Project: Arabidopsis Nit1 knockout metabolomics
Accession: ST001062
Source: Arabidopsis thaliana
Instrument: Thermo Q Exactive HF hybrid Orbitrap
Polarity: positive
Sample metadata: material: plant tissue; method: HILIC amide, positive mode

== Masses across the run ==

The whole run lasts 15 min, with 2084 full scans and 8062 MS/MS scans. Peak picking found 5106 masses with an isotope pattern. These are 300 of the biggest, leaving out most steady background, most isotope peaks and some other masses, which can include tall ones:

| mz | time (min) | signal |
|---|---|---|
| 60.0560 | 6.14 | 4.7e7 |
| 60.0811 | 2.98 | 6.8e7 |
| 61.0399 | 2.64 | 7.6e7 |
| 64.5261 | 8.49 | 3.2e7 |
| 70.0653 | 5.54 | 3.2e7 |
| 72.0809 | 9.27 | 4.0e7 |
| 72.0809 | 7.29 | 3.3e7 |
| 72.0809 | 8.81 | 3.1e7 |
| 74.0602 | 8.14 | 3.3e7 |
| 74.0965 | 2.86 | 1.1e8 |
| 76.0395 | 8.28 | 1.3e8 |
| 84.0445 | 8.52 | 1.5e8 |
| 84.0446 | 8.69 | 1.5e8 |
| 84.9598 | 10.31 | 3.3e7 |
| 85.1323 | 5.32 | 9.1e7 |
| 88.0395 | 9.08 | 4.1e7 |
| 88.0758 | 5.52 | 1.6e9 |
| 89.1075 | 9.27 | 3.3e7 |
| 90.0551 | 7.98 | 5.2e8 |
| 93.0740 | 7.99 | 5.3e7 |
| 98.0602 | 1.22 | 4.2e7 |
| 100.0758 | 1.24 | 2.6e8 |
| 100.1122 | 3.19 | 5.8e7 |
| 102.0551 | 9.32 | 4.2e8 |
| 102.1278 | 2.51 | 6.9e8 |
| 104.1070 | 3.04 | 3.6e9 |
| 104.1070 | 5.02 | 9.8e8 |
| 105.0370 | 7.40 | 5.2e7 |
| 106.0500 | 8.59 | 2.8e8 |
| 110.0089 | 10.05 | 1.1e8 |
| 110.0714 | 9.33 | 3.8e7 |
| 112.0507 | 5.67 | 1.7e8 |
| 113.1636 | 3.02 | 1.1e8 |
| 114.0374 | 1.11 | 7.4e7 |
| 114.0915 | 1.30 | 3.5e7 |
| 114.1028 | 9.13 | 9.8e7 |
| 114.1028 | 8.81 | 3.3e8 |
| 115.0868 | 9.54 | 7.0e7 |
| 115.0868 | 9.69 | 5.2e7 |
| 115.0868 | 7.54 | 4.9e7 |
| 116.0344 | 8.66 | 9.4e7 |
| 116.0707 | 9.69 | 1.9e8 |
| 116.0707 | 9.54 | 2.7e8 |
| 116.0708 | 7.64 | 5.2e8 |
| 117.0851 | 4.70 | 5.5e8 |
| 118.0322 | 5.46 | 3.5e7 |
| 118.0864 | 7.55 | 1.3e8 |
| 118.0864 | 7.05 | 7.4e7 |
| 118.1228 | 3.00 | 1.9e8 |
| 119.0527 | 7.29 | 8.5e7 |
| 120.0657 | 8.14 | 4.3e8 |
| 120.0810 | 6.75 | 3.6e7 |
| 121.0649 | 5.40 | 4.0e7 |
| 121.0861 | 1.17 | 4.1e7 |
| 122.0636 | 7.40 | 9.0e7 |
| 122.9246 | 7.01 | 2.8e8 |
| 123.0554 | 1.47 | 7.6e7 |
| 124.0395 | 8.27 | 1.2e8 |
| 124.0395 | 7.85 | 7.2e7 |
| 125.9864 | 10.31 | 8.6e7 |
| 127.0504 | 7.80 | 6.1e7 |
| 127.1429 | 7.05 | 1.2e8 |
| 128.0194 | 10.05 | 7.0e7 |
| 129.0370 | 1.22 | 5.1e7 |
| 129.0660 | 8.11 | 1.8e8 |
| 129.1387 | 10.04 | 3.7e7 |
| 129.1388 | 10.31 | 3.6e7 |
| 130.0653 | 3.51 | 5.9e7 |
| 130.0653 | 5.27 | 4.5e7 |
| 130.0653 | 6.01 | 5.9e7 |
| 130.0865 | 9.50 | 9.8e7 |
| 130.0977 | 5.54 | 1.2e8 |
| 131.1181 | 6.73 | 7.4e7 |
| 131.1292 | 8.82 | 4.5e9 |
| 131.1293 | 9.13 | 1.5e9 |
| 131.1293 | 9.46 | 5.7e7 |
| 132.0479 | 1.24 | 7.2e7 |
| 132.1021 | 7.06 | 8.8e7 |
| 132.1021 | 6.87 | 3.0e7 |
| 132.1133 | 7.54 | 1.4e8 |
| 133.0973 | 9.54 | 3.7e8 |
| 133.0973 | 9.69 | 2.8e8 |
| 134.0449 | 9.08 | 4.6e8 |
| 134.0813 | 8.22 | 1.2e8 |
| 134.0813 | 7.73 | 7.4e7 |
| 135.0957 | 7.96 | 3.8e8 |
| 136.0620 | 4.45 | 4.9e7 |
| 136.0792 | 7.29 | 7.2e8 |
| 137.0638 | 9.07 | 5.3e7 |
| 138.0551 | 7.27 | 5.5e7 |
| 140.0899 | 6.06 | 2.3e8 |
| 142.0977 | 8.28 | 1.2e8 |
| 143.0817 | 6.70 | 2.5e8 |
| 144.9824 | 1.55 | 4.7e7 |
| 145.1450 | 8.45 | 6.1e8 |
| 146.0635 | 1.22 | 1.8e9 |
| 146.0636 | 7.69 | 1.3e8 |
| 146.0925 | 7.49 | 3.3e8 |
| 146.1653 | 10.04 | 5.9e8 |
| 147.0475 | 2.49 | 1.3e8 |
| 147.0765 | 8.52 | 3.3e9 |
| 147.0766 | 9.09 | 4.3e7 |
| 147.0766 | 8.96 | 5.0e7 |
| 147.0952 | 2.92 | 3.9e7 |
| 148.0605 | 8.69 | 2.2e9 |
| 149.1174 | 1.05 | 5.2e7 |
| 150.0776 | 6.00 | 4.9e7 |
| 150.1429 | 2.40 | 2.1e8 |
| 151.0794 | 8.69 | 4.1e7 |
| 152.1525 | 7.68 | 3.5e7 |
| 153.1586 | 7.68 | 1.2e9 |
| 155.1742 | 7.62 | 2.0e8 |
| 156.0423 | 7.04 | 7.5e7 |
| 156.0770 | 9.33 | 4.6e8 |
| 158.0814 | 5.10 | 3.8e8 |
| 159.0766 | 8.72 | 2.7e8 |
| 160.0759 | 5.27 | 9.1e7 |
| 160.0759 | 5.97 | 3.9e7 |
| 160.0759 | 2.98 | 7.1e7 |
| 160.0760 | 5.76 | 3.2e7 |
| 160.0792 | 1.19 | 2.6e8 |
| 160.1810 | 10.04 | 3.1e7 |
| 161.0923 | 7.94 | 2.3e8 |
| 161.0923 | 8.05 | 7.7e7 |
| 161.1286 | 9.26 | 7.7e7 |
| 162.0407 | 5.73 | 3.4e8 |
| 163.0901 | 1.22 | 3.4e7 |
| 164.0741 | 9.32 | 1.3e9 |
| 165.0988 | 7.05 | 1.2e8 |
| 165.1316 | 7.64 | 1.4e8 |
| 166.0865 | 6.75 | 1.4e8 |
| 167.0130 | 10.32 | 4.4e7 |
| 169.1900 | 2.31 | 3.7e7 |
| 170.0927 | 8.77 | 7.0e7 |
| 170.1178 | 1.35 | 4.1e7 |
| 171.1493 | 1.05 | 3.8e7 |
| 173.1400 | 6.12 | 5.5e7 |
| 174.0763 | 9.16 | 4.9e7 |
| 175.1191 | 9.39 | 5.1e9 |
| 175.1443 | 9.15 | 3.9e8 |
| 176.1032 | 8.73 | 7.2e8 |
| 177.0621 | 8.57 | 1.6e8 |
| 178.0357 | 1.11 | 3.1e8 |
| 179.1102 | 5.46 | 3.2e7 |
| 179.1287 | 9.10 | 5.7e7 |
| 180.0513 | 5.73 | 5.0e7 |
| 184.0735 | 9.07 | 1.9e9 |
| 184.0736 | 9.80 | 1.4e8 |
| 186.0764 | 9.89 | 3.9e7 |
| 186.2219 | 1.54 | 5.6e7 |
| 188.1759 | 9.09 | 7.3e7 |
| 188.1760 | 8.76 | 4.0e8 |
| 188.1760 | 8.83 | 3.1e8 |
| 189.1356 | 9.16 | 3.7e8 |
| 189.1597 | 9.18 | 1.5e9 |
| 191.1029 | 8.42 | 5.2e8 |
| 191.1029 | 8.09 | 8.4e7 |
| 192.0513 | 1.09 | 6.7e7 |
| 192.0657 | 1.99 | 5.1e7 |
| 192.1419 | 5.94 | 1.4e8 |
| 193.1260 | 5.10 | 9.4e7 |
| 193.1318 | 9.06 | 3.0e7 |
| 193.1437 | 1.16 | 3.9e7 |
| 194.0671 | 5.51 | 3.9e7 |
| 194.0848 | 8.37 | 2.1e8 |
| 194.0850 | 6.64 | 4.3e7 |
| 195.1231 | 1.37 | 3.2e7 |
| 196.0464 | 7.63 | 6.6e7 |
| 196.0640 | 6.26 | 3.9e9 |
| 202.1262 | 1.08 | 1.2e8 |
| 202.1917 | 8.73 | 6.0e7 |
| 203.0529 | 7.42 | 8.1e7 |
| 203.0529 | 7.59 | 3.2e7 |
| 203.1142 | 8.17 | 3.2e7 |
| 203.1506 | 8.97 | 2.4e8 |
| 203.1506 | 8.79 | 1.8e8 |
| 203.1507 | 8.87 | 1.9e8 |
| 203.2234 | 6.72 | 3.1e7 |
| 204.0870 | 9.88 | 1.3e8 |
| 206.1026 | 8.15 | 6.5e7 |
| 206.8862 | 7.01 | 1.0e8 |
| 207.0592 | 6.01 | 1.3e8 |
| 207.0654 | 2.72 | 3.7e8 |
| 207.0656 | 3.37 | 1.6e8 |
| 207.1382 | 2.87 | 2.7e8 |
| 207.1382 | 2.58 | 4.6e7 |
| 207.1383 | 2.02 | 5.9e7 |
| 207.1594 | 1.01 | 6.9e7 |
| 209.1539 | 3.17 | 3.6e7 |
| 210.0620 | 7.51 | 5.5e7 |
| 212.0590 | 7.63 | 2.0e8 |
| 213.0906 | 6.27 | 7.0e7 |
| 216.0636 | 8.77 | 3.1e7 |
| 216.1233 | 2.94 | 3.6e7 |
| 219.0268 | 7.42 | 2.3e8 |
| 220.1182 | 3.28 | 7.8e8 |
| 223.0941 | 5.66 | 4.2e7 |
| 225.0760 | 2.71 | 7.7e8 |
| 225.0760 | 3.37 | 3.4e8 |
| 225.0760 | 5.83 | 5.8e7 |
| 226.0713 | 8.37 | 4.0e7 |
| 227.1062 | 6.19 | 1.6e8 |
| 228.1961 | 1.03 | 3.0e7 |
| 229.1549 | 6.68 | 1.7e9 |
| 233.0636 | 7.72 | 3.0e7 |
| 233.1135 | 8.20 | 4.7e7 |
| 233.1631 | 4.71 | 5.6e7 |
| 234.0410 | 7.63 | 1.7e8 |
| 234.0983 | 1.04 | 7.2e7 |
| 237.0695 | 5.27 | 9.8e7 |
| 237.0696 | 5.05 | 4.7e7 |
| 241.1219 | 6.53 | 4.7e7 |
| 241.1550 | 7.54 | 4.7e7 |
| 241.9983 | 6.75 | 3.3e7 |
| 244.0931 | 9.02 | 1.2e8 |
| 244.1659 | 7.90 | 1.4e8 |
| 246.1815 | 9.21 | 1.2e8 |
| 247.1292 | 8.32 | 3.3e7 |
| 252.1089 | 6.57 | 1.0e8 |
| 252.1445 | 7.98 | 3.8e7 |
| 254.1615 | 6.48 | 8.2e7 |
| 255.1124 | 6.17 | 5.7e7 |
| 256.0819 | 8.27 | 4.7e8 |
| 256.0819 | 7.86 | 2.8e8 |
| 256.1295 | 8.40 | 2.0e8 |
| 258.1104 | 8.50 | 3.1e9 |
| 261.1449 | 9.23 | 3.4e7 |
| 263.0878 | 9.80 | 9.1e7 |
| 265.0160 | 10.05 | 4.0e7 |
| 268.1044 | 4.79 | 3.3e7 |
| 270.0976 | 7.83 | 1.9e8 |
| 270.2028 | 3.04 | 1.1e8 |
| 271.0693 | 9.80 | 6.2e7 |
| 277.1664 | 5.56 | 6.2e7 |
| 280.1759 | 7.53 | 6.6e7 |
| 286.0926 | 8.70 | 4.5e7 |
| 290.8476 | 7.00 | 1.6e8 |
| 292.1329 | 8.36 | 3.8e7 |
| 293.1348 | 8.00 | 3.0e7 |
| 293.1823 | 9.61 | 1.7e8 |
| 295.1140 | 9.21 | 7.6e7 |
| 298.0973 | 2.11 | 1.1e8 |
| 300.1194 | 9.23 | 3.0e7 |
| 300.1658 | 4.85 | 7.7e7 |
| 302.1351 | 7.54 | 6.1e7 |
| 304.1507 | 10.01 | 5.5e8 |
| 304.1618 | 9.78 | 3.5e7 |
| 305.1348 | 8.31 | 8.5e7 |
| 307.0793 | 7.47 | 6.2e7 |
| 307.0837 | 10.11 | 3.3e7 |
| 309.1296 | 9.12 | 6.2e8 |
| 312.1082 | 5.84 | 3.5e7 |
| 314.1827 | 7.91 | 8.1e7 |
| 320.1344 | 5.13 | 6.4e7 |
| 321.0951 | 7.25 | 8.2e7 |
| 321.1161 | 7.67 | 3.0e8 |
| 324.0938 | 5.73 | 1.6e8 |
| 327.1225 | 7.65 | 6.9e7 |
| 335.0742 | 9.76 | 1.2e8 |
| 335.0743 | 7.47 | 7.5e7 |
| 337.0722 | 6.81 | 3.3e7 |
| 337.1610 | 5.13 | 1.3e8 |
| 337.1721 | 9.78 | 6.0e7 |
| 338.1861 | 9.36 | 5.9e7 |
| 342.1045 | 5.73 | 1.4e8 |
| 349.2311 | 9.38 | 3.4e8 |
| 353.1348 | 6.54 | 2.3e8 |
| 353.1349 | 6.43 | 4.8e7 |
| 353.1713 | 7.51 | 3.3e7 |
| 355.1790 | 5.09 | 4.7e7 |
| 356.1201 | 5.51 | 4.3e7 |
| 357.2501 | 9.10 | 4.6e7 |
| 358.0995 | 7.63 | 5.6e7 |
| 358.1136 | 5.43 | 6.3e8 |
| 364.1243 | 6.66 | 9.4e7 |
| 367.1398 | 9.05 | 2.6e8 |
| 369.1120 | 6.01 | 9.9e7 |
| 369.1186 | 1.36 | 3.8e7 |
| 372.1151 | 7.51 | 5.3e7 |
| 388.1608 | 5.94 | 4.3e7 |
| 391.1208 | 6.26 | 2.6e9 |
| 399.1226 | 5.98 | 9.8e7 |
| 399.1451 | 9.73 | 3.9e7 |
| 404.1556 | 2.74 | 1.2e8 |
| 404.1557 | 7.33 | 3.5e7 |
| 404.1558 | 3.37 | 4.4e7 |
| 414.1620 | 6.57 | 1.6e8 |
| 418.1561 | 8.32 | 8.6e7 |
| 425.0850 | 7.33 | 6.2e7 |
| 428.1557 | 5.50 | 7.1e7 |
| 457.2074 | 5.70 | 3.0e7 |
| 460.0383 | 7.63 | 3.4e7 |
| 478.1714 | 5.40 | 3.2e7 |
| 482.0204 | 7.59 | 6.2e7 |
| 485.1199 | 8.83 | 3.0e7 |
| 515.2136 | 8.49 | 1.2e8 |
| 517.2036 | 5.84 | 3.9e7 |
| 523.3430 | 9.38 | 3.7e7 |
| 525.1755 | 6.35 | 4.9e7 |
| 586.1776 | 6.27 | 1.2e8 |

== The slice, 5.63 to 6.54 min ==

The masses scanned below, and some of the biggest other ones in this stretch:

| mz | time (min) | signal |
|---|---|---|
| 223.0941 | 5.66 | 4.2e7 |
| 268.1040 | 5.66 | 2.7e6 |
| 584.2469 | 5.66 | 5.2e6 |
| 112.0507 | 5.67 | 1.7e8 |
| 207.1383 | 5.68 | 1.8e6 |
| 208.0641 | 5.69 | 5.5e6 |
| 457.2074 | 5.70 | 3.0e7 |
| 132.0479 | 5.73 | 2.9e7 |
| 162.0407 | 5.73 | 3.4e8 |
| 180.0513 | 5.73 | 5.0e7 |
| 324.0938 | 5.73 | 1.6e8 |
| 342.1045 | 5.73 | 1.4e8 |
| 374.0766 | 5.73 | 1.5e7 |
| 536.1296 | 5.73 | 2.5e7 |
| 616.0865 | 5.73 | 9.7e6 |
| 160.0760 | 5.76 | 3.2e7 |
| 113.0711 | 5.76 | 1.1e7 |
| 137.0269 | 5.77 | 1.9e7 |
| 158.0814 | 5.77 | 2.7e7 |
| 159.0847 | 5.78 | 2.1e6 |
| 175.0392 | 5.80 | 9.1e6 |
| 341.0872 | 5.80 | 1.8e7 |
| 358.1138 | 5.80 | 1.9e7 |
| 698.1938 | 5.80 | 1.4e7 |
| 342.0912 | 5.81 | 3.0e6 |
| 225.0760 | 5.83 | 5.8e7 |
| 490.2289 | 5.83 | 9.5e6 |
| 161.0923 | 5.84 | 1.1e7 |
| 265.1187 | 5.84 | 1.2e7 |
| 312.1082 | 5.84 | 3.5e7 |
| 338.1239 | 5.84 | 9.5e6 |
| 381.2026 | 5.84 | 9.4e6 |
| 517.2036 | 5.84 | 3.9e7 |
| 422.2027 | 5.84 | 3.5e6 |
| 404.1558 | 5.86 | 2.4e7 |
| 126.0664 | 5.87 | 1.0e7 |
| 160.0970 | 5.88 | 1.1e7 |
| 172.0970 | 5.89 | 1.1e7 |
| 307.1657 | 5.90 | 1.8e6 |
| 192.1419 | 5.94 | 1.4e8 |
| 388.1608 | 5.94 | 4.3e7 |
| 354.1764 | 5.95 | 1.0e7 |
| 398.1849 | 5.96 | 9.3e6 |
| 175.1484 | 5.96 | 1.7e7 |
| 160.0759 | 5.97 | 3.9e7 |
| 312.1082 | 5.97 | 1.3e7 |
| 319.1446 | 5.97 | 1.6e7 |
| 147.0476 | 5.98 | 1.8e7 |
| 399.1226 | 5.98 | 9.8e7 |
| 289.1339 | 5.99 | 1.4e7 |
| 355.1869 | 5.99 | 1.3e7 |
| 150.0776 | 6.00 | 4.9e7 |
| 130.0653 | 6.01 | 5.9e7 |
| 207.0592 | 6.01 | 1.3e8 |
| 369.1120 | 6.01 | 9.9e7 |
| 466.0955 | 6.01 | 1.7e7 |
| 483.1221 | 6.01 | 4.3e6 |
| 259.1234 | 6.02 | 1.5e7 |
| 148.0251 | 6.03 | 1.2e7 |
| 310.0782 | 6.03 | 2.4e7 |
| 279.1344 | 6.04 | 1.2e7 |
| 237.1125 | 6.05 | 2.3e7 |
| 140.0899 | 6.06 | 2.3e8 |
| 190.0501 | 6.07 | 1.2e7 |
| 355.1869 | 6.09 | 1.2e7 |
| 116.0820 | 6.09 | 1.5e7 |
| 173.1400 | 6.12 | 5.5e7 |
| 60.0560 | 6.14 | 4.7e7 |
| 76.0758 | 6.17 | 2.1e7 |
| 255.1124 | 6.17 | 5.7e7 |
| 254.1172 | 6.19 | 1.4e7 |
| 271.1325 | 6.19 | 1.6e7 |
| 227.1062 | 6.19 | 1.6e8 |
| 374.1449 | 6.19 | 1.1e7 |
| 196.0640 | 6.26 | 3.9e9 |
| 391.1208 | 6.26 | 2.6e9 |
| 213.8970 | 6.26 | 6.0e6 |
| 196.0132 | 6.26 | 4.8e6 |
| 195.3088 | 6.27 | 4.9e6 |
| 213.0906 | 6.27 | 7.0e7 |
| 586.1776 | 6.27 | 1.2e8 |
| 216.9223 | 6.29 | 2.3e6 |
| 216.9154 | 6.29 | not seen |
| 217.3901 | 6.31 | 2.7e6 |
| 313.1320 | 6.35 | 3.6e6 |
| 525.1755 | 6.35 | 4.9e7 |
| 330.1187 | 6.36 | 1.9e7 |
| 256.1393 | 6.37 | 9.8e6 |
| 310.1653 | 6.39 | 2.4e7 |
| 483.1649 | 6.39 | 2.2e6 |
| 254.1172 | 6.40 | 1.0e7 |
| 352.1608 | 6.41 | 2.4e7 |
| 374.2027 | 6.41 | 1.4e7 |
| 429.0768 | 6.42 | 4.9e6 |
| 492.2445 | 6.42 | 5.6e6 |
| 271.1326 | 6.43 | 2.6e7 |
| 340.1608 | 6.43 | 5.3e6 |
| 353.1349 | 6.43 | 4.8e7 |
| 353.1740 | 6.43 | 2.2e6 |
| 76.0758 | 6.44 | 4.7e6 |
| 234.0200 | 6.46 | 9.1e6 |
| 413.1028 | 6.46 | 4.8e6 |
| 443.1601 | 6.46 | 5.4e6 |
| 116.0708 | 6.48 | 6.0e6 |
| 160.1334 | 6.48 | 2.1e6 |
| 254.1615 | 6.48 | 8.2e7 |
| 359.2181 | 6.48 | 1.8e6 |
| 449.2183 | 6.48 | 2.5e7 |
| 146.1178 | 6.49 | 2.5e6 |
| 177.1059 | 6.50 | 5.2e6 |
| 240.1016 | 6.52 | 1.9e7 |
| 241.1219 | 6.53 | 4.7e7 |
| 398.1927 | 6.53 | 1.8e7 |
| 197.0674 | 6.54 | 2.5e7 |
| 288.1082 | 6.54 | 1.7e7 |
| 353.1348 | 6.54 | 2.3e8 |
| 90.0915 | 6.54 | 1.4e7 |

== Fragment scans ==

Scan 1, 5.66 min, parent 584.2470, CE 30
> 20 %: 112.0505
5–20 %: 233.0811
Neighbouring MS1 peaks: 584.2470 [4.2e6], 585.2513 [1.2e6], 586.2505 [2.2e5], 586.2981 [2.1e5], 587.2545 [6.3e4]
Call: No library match. Tentative formulas, best first: C27H34N7O8+, score 0.38. Fragments with one fitting formula: 112.0505 C4H6N3O+.

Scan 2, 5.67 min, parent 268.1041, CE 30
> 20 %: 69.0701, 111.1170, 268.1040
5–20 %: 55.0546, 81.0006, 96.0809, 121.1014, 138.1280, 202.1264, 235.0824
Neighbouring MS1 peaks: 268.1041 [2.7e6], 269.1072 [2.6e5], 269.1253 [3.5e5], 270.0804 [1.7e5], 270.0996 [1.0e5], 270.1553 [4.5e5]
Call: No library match. Tentative formulas, best first: C10H22NO3S2+, score 0.21. Fragments with one fitting formula: 121.1014 C9H13+, 96.0809 C6H10N+, 69.0701 C5H9+, 55.0546 C4H7+.

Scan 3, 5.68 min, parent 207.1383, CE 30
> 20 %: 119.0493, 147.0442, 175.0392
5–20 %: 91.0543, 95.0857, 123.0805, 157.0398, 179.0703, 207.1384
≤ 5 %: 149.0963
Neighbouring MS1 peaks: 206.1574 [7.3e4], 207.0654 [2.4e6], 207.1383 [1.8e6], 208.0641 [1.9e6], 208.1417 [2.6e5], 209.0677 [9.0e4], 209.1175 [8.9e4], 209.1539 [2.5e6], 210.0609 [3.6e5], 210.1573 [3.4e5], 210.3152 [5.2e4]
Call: Composition C13H19O2+; not identified further. Some main peaks are unassigned, so the spectrum may be mixed. The spectrum may be mixed.

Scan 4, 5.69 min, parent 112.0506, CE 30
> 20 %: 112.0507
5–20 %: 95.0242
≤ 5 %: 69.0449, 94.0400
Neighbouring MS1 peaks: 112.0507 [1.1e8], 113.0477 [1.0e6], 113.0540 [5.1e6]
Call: Likely Cytosine, N=c1ccnc(O)[nH]1 (C4H5N3O, [M+H]+). Estimated probability 0.90. Class: Diazines.
Chance of each structure for C4H5N3O [M+H]+: 0.90 Cytosine, N=c1ccnc(O)[nH]1 | 0.10 other
Assigned peaks: 112.0507: C4H6N3O+ precursor | 95.0242: C4H3N2O+ (loss of NH3) | 94.0400: C4H4N3+ (loss of H2O) | 69.0449: C3H5N2+ (loss of HNCO)

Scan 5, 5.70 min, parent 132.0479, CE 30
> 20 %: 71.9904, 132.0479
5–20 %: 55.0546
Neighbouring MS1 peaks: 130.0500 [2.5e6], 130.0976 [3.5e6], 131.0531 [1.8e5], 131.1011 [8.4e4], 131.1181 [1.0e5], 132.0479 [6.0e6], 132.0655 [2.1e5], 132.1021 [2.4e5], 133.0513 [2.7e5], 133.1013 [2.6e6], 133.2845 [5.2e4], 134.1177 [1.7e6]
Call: Ion C5H10NOS+, likely [M+H]+ of C5H9NOS; structure open. Estimated probability 0.85. Class: Isothiocyanates.
Chance of each structure for C5H9NOS [M+H]+: 0.15 4-isothiocyanatobutan-1-ol, OCCCCN=C=S | 0.04 4-isothiocyanatobutan-2-ol, CC(O)CCN=C=S (in silico) | 0.81 other
Assigned peaks: 132.0479: C5H10NOS+ precursor | 71.9904: C2H2NS+ (loss of C3H8O) | 55.0546: C4H7+ (loss of CH3NOS)

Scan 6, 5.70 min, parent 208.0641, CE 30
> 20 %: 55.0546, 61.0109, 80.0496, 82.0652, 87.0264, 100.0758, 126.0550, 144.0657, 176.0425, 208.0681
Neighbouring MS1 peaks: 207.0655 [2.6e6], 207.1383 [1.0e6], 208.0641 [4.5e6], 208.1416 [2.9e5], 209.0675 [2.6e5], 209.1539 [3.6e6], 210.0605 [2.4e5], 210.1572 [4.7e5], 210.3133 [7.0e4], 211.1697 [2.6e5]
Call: Ion C7H14NO4S+, likely [M+H]+ of C7H13NO4S; structure open. Estimated probability 0.75.
Assigned peaks: 144.0657: C6H10NO3+ (loss of CH4OS) | 126.0550: C6H8NO2+ | 100.0758: C5H10NO+ (loss of C2H4O3S) | 87.0264: C4H7S+ (loss of C3H7NO4) | 82.0652: C5H8N+ (loss of C2H6O4S) | 80.0496: C5H6N+ | 61.0109: C2H5S+ (loss of C5H9NO4) | 55.0546: C4H7+ (loss of C3H7NO4S)

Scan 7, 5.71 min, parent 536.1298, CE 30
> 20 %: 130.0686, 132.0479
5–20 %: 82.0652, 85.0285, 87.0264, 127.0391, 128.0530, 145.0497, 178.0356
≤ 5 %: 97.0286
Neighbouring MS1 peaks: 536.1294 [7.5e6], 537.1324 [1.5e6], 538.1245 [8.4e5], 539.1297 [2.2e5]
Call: Ion C18H34NO11S3+, likely [M+H]+ of C18H33NO11S3; structure open. Estimated probability 0.73. Class: Organooxygen compounds.
Assigned peaks: 145.0497: C6H9O4+ | 132.0479: C5H10NOS+ | 130.0686: C6H12NS+ | 128.0530: C6H10NS+ | 127.0391: C6H7O3+ | 97.0286: C5H5O2+ | 87.0264: C4H7S+ | 85.0285: C4H5O2+ | 82.0652: C5H8N+

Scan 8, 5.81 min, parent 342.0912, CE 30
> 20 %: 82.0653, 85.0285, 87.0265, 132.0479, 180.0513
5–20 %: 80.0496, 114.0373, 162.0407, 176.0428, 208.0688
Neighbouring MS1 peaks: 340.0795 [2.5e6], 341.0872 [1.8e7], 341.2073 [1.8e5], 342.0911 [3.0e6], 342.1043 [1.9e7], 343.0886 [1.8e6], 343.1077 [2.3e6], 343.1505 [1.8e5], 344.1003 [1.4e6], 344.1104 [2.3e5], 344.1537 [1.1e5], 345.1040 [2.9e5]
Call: Tentative composition C15H17O9+. The selected precursor is its M+1 isotope peak. The spectrum may be mixed.

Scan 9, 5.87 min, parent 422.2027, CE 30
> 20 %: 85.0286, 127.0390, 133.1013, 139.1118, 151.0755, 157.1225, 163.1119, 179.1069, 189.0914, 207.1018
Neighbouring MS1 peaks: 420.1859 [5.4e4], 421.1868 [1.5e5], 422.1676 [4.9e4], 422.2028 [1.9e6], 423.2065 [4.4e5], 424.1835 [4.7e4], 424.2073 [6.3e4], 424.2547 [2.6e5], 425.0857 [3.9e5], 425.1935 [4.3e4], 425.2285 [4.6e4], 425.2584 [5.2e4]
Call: Tentative composition C18H32NO10+. Estimated probability 0.88.
Assigned peaks: 207.1018: C12H15O3+ | 189.0914: C12H13O2+ | 179.1069: C11H15O2+ | 163.1119: C11H15O+ | 157.1225: C9H17O2+ | 151.0755: C9H11O2+ | 139.1118: C9H15O+ | 133.1013: C10H13+ | 127.0390: C6H7O3+ | 85.0286: C4H5O2+

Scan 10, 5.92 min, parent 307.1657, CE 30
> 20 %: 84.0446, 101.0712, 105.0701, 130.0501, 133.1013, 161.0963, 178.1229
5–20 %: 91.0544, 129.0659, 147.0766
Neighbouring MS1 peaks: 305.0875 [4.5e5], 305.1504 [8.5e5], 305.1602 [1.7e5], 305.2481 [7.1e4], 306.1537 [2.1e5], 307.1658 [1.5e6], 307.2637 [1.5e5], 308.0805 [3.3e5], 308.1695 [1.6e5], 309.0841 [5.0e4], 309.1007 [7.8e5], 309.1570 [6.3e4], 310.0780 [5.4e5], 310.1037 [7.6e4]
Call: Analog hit: FA 10:3 amide of glutamine | [M+H]+ | delta +12.0000 | +C. (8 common, 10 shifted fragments) Ion C16H23N2O4+, neutral C16H22N2O4. The link is tentative.
Assigned peaks: 178.1229: C11H16NO+ (loss of C5H7NO3) | 161.0963: C11H13O+ (loss of C5H10N2O3) | 147.0766: C5H11N2O3+ (loss of C11H12O) | 133.1013: C10H13+ (loss of C6H10N2O4) | 130.0501: C5H8NO3+ (loss of C11H15NO) | 129.0659: C5H9N2O2+ (loss of C11H14O2) | 105.0701: C8H9+ | 101.0712: C4H9N2O+ | 91.0544: C7H7+ | 84.0446: C4H6NO+

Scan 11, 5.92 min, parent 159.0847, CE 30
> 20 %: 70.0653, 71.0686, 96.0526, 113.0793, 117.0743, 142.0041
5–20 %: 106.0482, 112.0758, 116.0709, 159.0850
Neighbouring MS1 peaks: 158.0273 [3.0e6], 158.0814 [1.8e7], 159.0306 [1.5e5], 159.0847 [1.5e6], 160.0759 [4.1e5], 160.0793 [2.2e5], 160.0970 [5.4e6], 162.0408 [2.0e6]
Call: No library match. Formula: undetermined. Neutral losses: C2H2O to 117.0743, CH2O2 to 113.0793.

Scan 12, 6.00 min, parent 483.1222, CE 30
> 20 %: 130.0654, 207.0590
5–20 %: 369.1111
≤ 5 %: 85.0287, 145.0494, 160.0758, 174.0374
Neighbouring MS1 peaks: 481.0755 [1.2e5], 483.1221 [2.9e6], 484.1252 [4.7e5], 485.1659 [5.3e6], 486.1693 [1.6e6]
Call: Tentative composition C16H27N4O9S2+. Estimated probability 0.54.
Assigned peaks: 207.0590: C10H11N2OS+ | 130.0654: C9H8N+

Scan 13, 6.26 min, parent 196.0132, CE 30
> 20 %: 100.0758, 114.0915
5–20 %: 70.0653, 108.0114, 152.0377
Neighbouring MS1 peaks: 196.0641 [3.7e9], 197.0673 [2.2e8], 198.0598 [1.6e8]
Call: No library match. Formula: undetermined. The spectrum may be mixed.

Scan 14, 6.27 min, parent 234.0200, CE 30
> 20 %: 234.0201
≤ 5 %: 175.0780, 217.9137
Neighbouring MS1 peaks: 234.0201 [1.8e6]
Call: Composition C6H13KNO4S+; not identified further. Another ion of the same compound would help confirm this.

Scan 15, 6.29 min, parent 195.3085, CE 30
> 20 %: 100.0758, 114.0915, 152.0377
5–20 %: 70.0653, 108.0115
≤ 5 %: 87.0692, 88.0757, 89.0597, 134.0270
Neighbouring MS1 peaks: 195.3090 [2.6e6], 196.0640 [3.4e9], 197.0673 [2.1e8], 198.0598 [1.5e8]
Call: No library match. Formula: undetermined.

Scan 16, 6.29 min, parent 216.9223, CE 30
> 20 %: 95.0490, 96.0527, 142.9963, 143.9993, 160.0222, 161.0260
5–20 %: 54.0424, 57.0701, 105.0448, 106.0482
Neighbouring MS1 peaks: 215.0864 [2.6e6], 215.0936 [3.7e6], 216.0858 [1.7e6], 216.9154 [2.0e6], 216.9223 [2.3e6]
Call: Reads as salt cluster ion (C2O2ClF3Na3+). Estimated probability 0.97.

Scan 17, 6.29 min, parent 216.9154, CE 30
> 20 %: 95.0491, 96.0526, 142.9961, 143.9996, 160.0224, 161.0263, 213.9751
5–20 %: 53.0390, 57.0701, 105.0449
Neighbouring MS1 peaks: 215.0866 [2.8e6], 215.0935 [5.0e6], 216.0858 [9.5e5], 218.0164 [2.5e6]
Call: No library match. Formula: undetermined.

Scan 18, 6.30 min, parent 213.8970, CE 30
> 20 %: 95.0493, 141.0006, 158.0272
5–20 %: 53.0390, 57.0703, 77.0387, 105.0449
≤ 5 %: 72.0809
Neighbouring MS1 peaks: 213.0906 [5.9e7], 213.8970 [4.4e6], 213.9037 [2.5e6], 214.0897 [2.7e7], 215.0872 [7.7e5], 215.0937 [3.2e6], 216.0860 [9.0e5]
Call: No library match. Formula: undetermined. The spectrum may be mixed.

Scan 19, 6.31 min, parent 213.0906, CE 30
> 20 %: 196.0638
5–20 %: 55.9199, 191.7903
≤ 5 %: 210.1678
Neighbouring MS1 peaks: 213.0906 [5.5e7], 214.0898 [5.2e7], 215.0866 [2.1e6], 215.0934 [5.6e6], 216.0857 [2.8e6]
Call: Tentative composition C9H14ClN4+. Estimated probability 0.54.
Assigned peaks: 196.0638: C9H11ClN3+ (loss of NH3)

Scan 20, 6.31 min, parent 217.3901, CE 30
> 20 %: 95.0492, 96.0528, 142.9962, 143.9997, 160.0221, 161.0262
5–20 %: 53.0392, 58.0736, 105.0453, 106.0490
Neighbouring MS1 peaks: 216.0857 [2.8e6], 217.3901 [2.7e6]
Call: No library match. Formula: undetermined.

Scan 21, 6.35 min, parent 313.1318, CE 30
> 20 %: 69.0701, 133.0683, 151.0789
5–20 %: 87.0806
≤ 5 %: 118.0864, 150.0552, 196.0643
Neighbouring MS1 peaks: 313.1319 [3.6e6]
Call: Ion C12H25O7S+, likely [M+H]+ of C12H24O7S; structure open. Estimated probability 0.76.
Chance of each structure for C12H24O7S [M+H]+: 0.14 C[S+]([O-])CCCCCOC1OC(CO)C(O)C(O)C1O (in silico) | 0.86 other
Assigned peaks: 151.0789: C6H15O2S+ (loss of C6H10O5) | 133.0683: C6H13OS+ (loss of C6H12O6) | 87.0806: C5H11O+ | 69.0701: C5H9+

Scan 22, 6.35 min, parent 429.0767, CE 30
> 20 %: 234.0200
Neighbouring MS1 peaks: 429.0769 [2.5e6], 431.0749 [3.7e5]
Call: Comes out with scan 14, and together they fit one molecule, C6H13NO4S, as [M+K]+ there and [2M+K]+ here. That would make the ion C12H26KN2O8S2+.
Assigned peaks: 234.0200: C6H13KNO4S+ (loss of C6H13NO4S)

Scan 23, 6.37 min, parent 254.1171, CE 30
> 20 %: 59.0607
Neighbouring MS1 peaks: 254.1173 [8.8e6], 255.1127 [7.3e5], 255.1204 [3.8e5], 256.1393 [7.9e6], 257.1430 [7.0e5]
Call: Tentative composition C8H20N3O4S+. A better scan would help confirm this. Estimated probability 0.79.
Assigned peaks: 59.0607: C2H7N2+ (loss of C6H13NO4S)

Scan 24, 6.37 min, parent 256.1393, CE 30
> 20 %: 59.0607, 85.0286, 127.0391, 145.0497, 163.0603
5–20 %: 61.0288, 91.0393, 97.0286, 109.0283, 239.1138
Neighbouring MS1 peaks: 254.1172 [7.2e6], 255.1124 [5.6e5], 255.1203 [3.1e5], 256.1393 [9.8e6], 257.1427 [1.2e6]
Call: [M+NH4]+ of C9H18O7; a weak lead is 2-Hydroxypropyl beta-D-glucopyranoside, CC(O)COC1OC(CO)C(O)C(O)C1O or something close to it. Estimated probability 0.54. Class: Organooxygen compounds.
Chance of each structure for C9H18O7 [M+NH4]+: 0.24 2-Hydroxypropyl beta-D-glucopyranoside, CC(O)COC1OC(CO)C(O)C(O)C1O | 0.76 other
Assigned peaks: 239.1138: C9H19O7+ (loss of NH3) | 163.0603: C6H11O5+ | 145.0497: C6H9O4+ | 127.0391: C6H7O3+ | 109.0283: C6H5O2+ | 97.0286: C5H5O2+ | 91.0393: C3H7O3+ (loss of C6H15NO4) | 85.0286: C4H5O2+ | 61.0288: C2H5O2+ (loss of C7H17NO5)

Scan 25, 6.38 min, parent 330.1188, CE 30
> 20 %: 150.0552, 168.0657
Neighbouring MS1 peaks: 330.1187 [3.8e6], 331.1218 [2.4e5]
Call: Ion C14H20NO8+, likely [M+H]+ of C14H19NO8; structure open. Estimated probability 0.96.
Assigned peaks: 168.0657: C8H10NO3+ (loss of C6H10O5) | 150.0552: C8H8NO2+ (loss of C6H12O6)

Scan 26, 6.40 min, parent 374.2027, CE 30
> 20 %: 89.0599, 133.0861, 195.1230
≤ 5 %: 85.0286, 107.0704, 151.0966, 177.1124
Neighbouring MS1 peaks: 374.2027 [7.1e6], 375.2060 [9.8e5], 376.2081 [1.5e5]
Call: [M+NH4]+ of C14H28O10; a weak lead is OCCOCCOCCOCCOC1OC(CO)C(O)C(O)C1O or something close to it. Estimated probability 0.69. Class: Organooxygen compounds.
Assigned peaks: 195.1230: C8H19O5+ (loss of C6H13NO5) | 177.1124: C8H17O4+ (loss of C6H15NO6) | 133.0861: C6H13O3+ | 107.0704: C4H11O3+ | 89.0599: C4H9O2+

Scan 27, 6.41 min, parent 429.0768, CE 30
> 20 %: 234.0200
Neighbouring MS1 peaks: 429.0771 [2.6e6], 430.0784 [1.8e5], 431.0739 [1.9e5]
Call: Elutes with scan 14, and together they fit one molecule, C6H13NO4S, as [M+K]+ there and [2M+K]+ here. The ion is then C12H26KN2O8S2+.
Assigned peaks: 234.0200: C6H13KNO4S+ (loss of C6H13NO4S)

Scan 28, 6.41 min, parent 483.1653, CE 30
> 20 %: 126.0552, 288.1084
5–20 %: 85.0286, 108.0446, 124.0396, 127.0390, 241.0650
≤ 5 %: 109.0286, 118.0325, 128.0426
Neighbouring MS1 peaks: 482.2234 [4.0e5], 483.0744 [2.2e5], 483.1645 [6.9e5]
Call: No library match. Tentative formulas, best first: C18H31N2O11S+, score 0.14. Fragments with one fitting formula: 127.0390 C6H7O3+, 126.0552 C6H8NO2+, 124.0396 C6H6NO2+, 108.0446 C6H6NO+, 85.0286 C4H5O2+.

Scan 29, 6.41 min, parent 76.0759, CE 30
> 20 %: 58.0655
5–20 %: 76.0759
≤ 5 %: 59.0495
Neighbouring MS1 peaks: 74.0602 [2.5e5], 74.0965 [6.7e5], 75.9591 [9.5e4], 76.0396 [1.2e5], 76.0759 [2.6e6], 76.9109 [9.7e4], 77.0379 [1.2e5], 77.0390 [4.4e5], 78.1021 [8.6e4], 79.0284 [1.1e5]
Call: Likely 1-Amino-2-propanol, CC(O)CN (C3H9NO, [M+H]+). Estimated probability 0.73. Class: Organonitrogen compounds.
Chance of each structure for C3H9NO [M+H]+: 0.73 1-Amino-2-propanol, CC(O)CN | 0.08 3-Amino-1-propanol, NCCCO | 0.06 Alaninol, CC(N)CO | 0.13 other
Assigned peaks: 76.0759: C3H10NO+ precursor | 58.0655: C3H8N+ (loss of H2O)

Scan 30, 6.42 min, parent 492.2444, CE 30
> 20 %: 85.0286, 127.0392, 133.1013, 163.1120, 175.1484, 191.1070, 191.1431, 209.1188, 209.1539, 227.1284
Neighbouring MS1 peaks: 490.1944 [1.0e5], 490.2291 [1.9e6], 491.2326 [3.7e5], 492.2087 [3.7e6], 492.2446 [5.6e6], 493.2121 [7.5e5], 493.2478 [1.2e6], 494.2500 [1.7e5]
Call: Ion C22H38NO11+, likely [M+NH4]+ of C22H34O11; structure open. Estimated probability 0.95.
Assigned peaks: 227.1284: C12H19O4+ | 209.1539: C13H21O2+ | 191.1431: C13H19O+ | 191.1070: C12H15O2+ | 175.1484: C13H19+ | 163.1120: C11H15O+ | 133.1013: C10H13+ | 127.0392: C6H7O3+ | 85.0286: C4H5O2+

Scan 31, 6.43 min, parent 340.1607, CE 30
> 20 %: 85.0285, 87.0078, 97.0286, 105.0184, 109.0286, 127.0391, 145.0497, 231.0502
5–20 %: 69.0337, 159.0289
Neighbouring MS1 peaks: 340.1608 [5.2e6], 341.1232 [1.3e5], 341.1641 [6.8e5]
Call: Ion C13H26NO9+, likely [M+NH4]+ of C13H22O9; structure open. Estimated probability 0.99.
Chance of each structure for C13H22O9 [M+NH4]+: 0.11 CCCCOC1OC(COC(=O)CC(=O)O)C(O)C(O)C1O (in silico) | 0.03 CC(C)COC1OC(COC(=O)CC(=O)O)C(O)C(O)C1O (in silico) | 0.86 other
Assigned peaks: 159.0289: C6H7O5+ | 145.0497: C6H9O4+ (loss of C7H17NO5) | 127.0391: C6H7O3+ | 109.0286: C6H5O2+ | 105.0184: C3H5O4+ | 97.0286: C5H5O2+ | 87.0078: C3H3O3+ | 85.0285: C4H5O2+ | 69.0337: C4H5O+

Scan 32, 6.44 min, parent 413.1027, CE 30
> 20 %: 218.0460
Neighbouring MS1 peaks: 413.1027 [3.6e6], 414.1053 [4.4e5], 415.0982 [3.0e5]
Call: Appears at about the same time as scan 14, and the two masses fit one molecule, C6H13NO4S, as [M+K]+ there and [2M+Na]+ here. [2M+Na]+ of C6H13NO4S; a weak lead is MES, O=S(=O)(O)CCN1CCOCC1 or something close to it. Another ion of the same compound would help confirm this. Estimated probability 0.66.

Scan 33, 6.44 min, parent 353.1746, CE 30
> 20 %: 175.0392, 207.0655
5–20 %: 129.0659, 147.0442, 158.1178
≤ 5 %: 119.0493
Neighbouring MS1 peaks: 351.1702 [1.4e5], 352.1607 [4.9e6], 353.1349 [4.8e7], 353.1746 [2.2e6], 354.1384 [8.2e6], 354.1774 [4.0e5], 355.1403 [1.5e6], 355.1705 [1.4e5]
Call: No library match. Tentative formulas, best first: C22H25O4+, score 0.28; C14H29N2O6S+, score 0.08. Fragments with one fitting formula: 158.1178 C8H16NO2+, 129.0659 C5H9N2O2+. The spectrum may be mixed.

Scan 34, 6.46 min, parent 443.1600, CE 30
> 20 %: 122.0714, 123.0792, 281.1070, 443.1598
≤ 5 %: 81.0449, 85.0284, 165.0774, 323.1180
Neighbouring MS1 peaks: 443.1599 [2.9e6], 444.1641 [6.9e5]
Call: Tentative composition C18H27N4O7S+. Estimated probability 0.67.
Chance of each structure for C18H26N4O7S [M+H]+: 0.17 Cc1ncc(Cn2c(C)c(CCOC3OC(CO)C(O)C(O)C3O)sc2=O)c(N)n1 (in silico) | 0.83 other
Assigned peaks: 443.1598: C18H27N4O7S+ precursor | 281.1070: C12H17N4O2S+ (loss of C6H10O5) | 123.0792: C6H9N3+• | 122.0714: C6H8N3+

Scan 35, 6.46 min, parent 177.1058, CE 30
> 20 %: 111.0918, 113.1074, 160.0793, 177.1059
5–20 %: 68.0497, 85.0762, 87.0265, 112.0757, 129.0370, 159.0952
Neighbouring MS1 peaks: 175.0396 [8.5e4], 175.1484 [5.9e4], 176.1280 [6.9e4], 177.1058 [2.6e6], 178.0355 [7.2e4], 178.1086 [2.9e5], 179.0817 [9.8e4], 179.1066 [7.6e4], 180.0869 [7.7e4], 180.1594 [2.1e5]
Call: Composition C7H17N2OS+; not identified further. Estimated probability 0.98.
Chance of each structure for C7H16N2OS [M+H]+: 0.08 CSCCCCCC(N)=NO (in silico) | 0.08 C[S+]([O-])CCCCCC(=N)N (in silico) | 0.84 other
Assigned peaks: 177.1059: C7H17N2OS+ precursor | 160.0793: C7H14NOS+ (loss of NH3) | 159.0952: C7H15N2S+ (loss of H2O) | 113.1074: C6H13N2+ (loss of CH4OS) | 112.0757: C6H10NO+ | 111.0918: C6H11N2+ | 87.0265: C4H7S+ (loss of C3H10N2O) | 85.0762: C4H9N2+ (loss of C3H8OS) | 68.0497: C4H6N+

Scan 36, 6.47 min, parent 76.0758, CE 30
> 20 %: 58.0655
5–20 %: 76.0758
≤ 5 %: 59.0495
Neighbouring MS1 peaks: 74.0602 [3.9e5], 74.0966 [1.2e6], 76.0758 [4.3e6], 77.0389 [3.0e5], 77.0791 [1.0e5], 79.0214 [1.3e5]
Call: Likely 1-Amino-2-propanol, CC(O)CN (C3H9NO, [M+H]+). Estimated probability 0.73. Class: Organonitrogen compounds.
Chance of each structure for C3H9NO [M+H]+: 0.73 1-Amino-2-propanol, CC(O)CN | 0.08 3-Amino-1-propanol, NCCCO | 0.06 Alaninol, CC(N)CO | 0.13 other
Assigned peaks: 76.0758: C3H10NO+ precursor | 58.0655: C3H8N+ (loss of H2O)

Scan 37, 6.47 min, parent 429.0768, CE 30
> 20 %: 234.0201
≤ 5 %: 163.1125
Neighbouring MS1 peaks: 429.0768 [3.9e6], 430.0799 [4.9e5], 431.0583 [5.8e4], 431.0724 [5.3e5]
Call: Appears at about the same time as scan 32, and the two masses fit one molecule, C6H13NO4S, as [2M+Na]+ there and [2M+K]+ here. The ion is then C12H26KN2O8S2+.
Assigned peaks: 234.0201: C6H13KNO4S+ (loss of C6H13NO4S)

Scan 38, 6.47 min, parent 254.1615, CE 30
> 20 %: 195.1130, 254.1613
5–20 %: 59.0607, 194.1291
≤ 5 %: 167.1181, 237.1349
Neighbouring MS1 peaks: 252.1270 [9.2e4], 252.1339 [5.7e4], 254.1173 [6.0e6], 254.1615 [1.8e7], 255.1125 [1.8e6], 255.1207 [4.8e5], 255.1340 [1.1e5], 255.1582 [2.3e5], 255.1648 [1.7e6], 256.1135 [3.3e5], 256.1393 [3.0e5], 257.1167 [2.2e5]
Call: Composition C11H20N5O2+; not identified further. Estimated probability 1.00. Class: Carboxylic acids and derivatives.
Assigned peaks: 254.1613: C11H20N5O2+ precursor | 237.1349: C11H17N4O2+ (loss of NH3) | 195.1130: C10H15N2O2+ (loss of CH5N3) | 194.1291: C10H16N3O+ (loss of CH4N2O) | 59.0607: C2H7N2+ (loss of C9H13N3O2)

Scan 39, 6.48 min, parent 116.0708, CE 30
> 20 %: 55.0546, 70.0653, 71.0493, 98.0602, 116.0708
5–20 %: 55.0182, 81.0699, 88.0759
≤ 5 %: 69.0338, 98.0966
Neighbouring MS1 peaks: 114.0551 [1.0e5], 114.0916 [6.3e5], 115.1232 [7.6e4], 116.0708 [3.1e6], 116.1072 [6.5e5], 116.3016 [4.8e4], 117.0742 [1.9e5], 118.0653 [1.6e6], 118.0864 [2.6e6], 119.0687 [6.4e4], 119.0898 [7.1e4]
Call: Composition C5H10NO2+; not identified further. Estimated probability 1.00.
Assigned peaks: 116.0708: C5H10NO2+ precursor | 98.0602: C5H8NO+ (loss of H2O) | 88.0759: C4H10NO+ (loss of CO) | 71.0493: C4H7O+ (loss of CH3NO) | 70.0653: C4H8N+ (loss of CH2O2) | 55.0546: C4H7+ (loss of CH3NO2) | 55.0182: C3H3O+ (loss of C2H7NO)

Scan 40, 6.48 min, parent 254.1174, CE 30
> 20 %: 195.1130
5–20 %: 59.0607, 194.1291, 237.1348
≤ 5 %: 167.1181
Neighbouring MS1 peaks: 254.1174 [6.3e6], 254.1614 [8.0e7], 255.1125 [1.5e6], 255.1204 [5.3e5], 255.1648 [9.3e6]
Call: Tentative composition C8H20N3O4S+. A better scan would help confirm this. The spectrum may be mixed.

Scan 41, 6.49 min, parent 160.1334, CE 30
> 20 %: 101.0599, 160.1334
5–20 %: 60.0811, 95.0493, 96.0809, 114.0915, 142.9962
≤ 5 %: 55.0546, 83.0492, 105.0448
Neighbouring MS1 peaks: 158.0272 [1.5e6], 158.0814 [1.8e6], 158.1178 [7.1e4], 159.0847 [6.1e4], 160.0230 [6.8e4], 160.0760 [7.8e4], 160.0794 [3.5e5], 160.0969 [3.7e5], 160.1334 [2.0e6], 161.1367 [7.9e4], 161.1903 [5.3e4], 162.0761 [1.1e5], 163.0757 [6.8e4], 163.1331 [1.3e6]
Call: Composition C8H18NO2+; not identified further. Estimated probability 1.00.
Assigned peaks: 160.1334: C8H18NO2+ precursor | 114.0915: C6H12NO+ (loss of C2H6O) | 101.0599: C5H9O2+ (loss of C3H9N) | 96.0809: C6H10N+ | 83.0492: C5H7O+ | 60.0811: C3H10N+ (loss of C5H8O2) | 55.0546: C4H7+ (loss of C4H11NO2)

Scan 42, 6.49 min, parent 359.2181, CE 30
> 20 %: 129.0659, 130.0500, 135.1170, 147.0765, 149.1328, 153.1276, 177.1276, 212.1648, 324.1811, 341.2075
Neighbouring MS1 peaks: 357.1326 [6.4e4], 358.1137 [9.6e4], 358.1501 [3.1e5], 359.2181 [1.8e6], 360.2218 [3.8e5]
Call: Ion C17H31N2O6+, likely [M+H]+ of C17H30N2O6; structure open. Estimated probability 0.96. Class: Carboxylic acids and derivatives.
Chance of each structure for C17H30N2O6 [M+H]+: 0.13 CC(=O)CCCCCCCC(O)CC(=O)NC(CCC(N)=O)C(=O)O (in silico) | 0.87 other
Assigned peaks: 341.2075: C17H29N2O5+ (loss of H2O) | 324.1811: C17H26NO5+ (loss of H2O + NH3) | 212.1648: C12H22NO2+ (loss of C5H9NO4) | 177.1276: C12H17O+ (loss of C5H14N2O5) | 153.1276: C10H17O+ | 149.1328: C11H17+ | 147.0765: C5H11N2O3+ | 135.1170: C10H15+ | 130.0500: C5H8NO3+ | 129.0659: C5H9N2O2+

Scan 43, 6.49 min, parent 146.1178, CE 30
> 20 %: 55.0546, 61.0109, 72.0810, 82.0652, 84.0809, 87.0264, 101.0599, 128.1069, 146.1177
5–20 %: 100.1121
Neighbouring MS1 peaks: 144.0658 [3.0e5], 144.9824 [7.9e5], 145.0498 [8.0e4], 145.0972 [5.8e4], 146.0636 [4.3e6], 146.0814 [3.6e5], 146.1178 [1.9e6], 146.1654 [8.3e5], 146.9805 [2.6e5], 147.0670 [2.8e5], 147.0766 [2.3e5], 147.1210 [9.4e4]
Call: Composition C7H16NO2+; not identified further. Estimated probability 1.00.
Assigned peaks: 146.1177: C7H16NO2+ precursor | 128.1069: C7H14NO+ (loss of H2O) | 101.0599: C5H9O2+ (loss of C2H7N) | 100.1121: C6H14N+ (loss of CH2O2) | 84.0809: C5H10N+ (loss of C2H6O2) | 82.0652: C5H8N+ | 72.0810: C4H10N+ (loss of C3H6O2) | 55.0546: C4H7+ (loss of C3H9NO2)

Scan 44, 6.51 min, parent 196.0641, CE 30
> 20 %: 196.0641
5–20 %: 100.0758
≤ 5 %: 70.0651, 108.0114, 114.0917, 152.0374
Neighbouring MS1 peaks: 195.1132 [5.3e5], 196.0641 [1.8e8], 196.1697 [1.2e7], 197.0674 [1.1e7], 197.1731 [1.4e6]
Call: This mass peaks at the same time as that of scan 19, and the two masses fit one molecule, C9H10ClN3, as [M+NH4]+ there and [M+H]+ here. Going by this scan only: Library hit: MES; C6H13NO4S; [M+H]+; O=S(=O)(O)CCN1CCOCC1. (Oxazinanes).
Assigned peaks: 196.0641: C6H14NO4S+ precursor | 152.0374: C4H10NO3S+ (loss of C2H4O) | 114.0917: C6H12NO+ (*CCN1CCOCC1) | 108.0114: C2H6NO2S+ (loss of C4H8O2) | 100.0758: C5H10NO+ methylene-morpholinium | 70.0651: C4H8N+ (loss of C2H6O4S)

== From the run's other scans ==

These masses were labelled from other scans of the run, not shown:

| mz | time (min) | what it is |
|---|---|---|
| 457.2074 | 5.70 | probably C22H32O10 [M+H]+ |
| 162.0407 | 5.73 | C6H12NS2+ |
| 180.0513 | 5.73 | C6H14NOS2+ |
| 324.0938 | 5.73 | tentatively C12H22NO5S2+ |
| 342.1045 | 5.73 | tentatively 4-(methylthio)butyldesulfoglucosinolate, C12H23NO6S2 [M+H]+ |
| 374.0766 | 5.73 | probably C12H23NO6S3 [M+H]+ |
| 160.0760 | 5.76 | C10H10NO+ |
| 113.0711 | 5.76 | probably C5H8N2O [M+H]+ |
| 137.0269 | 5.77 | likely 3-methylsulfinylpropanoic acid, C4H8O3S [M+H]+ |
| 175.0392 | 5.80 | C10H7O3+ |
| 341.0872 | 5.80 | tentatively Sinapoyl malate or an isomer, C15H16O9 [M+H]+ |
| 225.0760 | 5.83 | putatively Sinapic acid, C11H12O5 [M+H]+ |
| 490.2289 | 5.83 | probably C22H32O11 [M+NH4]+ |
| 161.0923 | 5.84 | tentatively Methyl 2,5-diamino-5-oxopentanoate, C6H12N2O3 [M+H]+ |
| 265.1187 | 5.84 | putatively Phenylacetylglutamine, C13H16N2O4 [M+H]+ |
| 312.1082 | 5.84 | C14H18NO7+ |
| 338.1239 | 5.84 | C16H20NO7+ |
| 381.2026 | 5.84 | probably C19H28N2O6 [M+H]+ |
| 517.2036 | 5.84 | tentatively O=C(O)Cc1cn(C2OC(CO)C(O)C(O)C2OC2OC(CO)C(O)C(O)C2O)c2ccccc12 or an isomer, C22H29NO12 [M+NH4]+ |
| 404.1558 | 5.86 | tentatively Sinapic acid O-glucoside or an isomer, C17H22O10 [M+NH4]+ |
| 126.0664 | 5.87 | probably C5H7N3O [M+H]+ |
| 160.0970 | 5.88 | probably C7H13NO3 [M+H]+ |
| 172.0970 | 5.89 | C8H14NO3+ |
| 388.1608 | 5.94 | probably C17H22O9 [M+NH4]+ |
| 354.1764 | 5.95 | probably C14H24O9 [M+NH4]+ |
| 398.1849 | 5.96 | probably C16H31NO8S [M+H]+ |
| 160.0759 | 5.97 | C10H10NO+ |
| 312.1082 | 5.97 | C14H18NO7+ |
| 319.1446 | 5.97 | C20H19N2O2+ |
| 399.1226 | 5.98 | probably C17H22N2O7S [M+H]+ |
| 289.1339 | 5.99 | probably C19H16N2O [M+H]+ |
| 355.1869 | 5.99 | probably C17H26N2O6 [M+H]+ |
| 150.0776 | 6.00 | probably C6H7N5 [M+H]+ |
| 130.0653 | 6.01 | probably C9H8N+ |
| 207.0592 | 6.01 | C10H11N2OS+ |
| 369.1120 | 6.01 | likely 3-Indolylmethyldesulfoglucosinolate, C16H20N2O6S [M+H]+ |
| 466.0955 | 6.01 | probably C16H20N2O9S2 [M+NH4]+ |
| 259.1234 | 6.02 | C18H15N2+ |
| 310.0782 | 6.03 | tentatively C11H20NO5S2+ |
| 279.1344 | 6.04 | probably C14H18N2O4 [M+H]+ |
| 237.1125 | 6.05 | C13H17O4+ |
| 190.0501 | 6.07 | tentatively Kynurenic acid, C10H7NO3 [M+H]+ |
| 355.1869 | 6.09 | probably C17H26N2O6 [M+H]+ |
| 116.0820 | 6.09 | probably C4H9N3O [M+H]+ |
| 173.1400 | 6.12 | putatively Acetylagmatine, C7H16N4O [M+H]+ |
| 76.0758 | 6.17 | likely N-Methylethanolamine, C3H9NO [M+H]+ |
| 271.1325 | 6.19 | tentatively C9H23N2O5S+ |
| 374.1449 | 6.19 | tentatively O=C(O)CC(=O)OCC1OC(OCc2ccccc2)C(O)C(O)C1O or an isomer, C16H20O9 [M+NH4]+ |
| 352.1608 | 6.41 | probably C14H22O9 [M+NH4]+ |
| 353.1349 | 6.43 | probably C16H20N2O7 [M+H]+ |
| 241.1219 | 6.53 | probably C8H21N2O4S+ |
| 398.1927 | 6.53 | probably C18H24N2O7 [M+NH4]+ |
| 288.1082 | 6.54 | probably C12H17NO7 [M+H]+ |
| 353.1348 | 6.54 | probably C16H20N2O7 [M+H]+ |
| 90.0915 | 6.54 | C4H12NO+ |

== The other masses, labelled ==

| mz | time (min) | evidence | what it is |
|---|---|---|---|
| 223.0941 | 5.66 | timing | probably [2M+H]+ of the molecule that gives 112.0507 (likely Cytosine) |
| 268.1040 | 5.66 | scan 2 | unknown |
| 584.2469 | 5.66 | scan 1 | unknown |
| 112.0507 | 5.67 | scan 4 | likely Cytosine, C4H5N3O [M+H]+ |
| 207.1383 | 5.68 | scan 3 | probably C13H19O2+ (the spectrum may be mixed) |
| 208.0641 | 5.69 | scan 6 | probably C7H13NO4S [M+H]+ |
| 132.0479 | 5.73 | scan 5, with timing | C5H10NOS+, probably an in-source fragment of the molecule that gives 536.1296 (C18H33NO11S3) |
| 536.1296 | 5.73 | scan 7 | probably C18H33NO11S3 [M+H]+ |
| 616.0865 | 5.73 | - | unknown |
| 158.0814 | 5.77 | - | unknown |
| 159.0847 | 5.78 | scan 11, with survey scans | probably an isotope peak of 158.0814 |
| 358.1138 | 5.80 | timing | probably [M+NH4]+ of the molecule that gives 341.0872 (tentatively Sinapoyl malate or an isomer) |
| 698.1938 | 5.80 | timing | probably [2M+NH4]+ of the molecule that gives 341.0872 (tentatively Sinapoyl malate or an isomer) |
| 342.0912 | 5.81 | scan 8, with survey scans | probably an isotope peak of 341.0872 |
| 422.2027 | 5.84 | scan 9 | tentatively C18H32NO10+ |
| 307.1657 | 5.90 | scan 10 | probably C16H22N2O4 [M+H]+ |
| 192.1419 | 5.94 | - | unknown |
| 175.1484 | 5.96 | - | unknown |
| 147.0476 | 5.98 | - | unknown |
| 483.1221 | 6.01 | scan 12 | tentatively C16H27N4O9S2+ |
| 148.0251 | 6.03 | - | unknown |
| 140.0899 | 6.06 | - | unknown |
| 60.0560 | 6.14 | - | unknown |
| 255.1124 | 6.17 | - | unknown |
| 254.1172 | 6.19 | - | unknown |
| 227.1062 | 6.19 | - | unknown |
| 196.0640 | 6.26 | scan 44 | putatively MES, C6H13NO4S [M+H]+, usually a lab contaminant |
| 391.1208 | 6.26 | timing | probably [2M+H]+ of the molecule that gives 196.0640 (putatively MES), usually a lab contaminant |
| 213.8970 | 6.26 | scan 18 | unknown |
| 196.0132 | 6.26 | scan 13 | unknown |
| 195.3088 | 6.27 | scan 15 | unknown |
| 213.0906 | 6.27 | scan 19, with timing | tentatively C9H14ClN4+, though it may just be [M+NH4]+ of the molecule that gives 196.0640 (putatively MES), usually a lab contaminant |
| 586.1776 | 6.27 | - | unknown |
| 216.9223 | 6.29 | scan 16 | probably a salt cluster ion |
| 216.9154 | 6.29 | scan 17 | unknown |
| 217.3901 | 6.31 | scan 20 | unknown |
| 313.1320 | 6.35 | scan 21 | probably C12H24O7S [M+H]+ |
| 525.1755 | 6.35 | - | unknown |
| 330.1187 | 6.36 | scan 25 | probably C14H19NO8 [M+H]+ |
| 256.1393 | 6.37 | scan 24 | tentatively 2-Hydroxypropyl beta-D-glucopyranoside or an isomer, C9H18O7 [M+NH4]+ |
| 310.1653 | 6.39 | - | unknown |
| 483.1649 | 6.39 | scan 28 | unknown |
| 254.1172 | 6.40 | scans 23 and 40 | tentatively C8H20N3O4S+ |
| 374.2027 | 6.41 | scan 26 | tentatively OCCOCCOCCOCCOC1OC(CO)C(O)C(O)C1O or an isomer, C14H28O10 [M+NH4]+, usually a lab contaminant |
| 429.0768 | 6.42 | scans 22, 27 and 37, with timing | probably [2M+K]+ of the molecule that gives 413.1028 (tentatively MES or an isomer), usually a lab contaminant |
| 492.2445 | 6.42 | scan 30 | probably C22H34O11 [M+NH4]+ |
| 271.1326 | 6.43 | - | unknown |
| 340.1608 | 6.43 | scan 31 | probably C13H22O9 [M+NH4]+ |
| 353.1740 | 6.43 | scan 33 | unknown |
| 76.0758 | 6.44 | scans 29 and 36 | likely 1-Amino-2-propanol, C3H9NO [M+H]+ |
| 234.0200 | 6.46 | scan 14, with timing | probably [M+K]+ of the molecule that gives 413.1028 (tentatively MES or an isomer), usually a lab contaminant |
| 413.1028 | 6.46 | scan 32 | tentatively MES or an isomer, C6H13NO4S [2M+Na]+, usually a lab contaminant |
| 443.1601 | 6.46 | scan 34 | tentatively C18H27N4O7S+ |
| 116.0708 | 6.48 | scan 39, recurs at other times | C5H10NO2+ (perhaps background, or a peak's tail) |
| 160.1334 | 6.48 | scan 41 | C8H18NO2+ |
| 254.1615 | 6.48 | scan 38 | C11H20N5O2+ |
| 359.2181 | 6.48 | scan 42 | probably C17H30N2O6 [M+H]+ |
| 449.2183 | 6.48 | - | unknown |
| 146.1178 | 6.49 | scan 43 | C7H16NO2+ |
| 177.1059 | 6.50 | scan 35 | C7H17N2OS+ |
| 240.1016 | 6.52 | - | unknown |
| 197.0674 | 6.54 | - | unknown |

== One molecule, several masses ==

- At 5.67 min, 2 masses probably come from one molecule, likely Cytosine (C4H5N3O): 112.0507 [M+H]+ and 223.0941 [2M+H]+.
- At 5.73 min, 2 masses probably come from one molecule, C18H33NO11S3: 536.1296 [M+H]+ and 132.0479 fragment.
- At 5.80 min, 3 masses probably come from one molecule, tentatively Sinapoyl malate or an isomer (C15H16O9): 341.0872 [M+H]+, 358.1138 [M+NH4]+ and 698.1938 [2M+NH4]+.
- At 6.26 min, 2 masses probably come from one molecule, putatively MES (C6H13NO4S), usually a lab contaminant: 196.0640 [M+H]+ and 391.1208 [2M+H]+.
- At 6.46 min, 3 masses probably come from one molecule, tentatively MES or an isomer (C6H13NO4S), usually a lab contaminant: 413.1028 [2M+Na]+, 234.0200 [M+K]+ and 429.0768 [2M+K]+.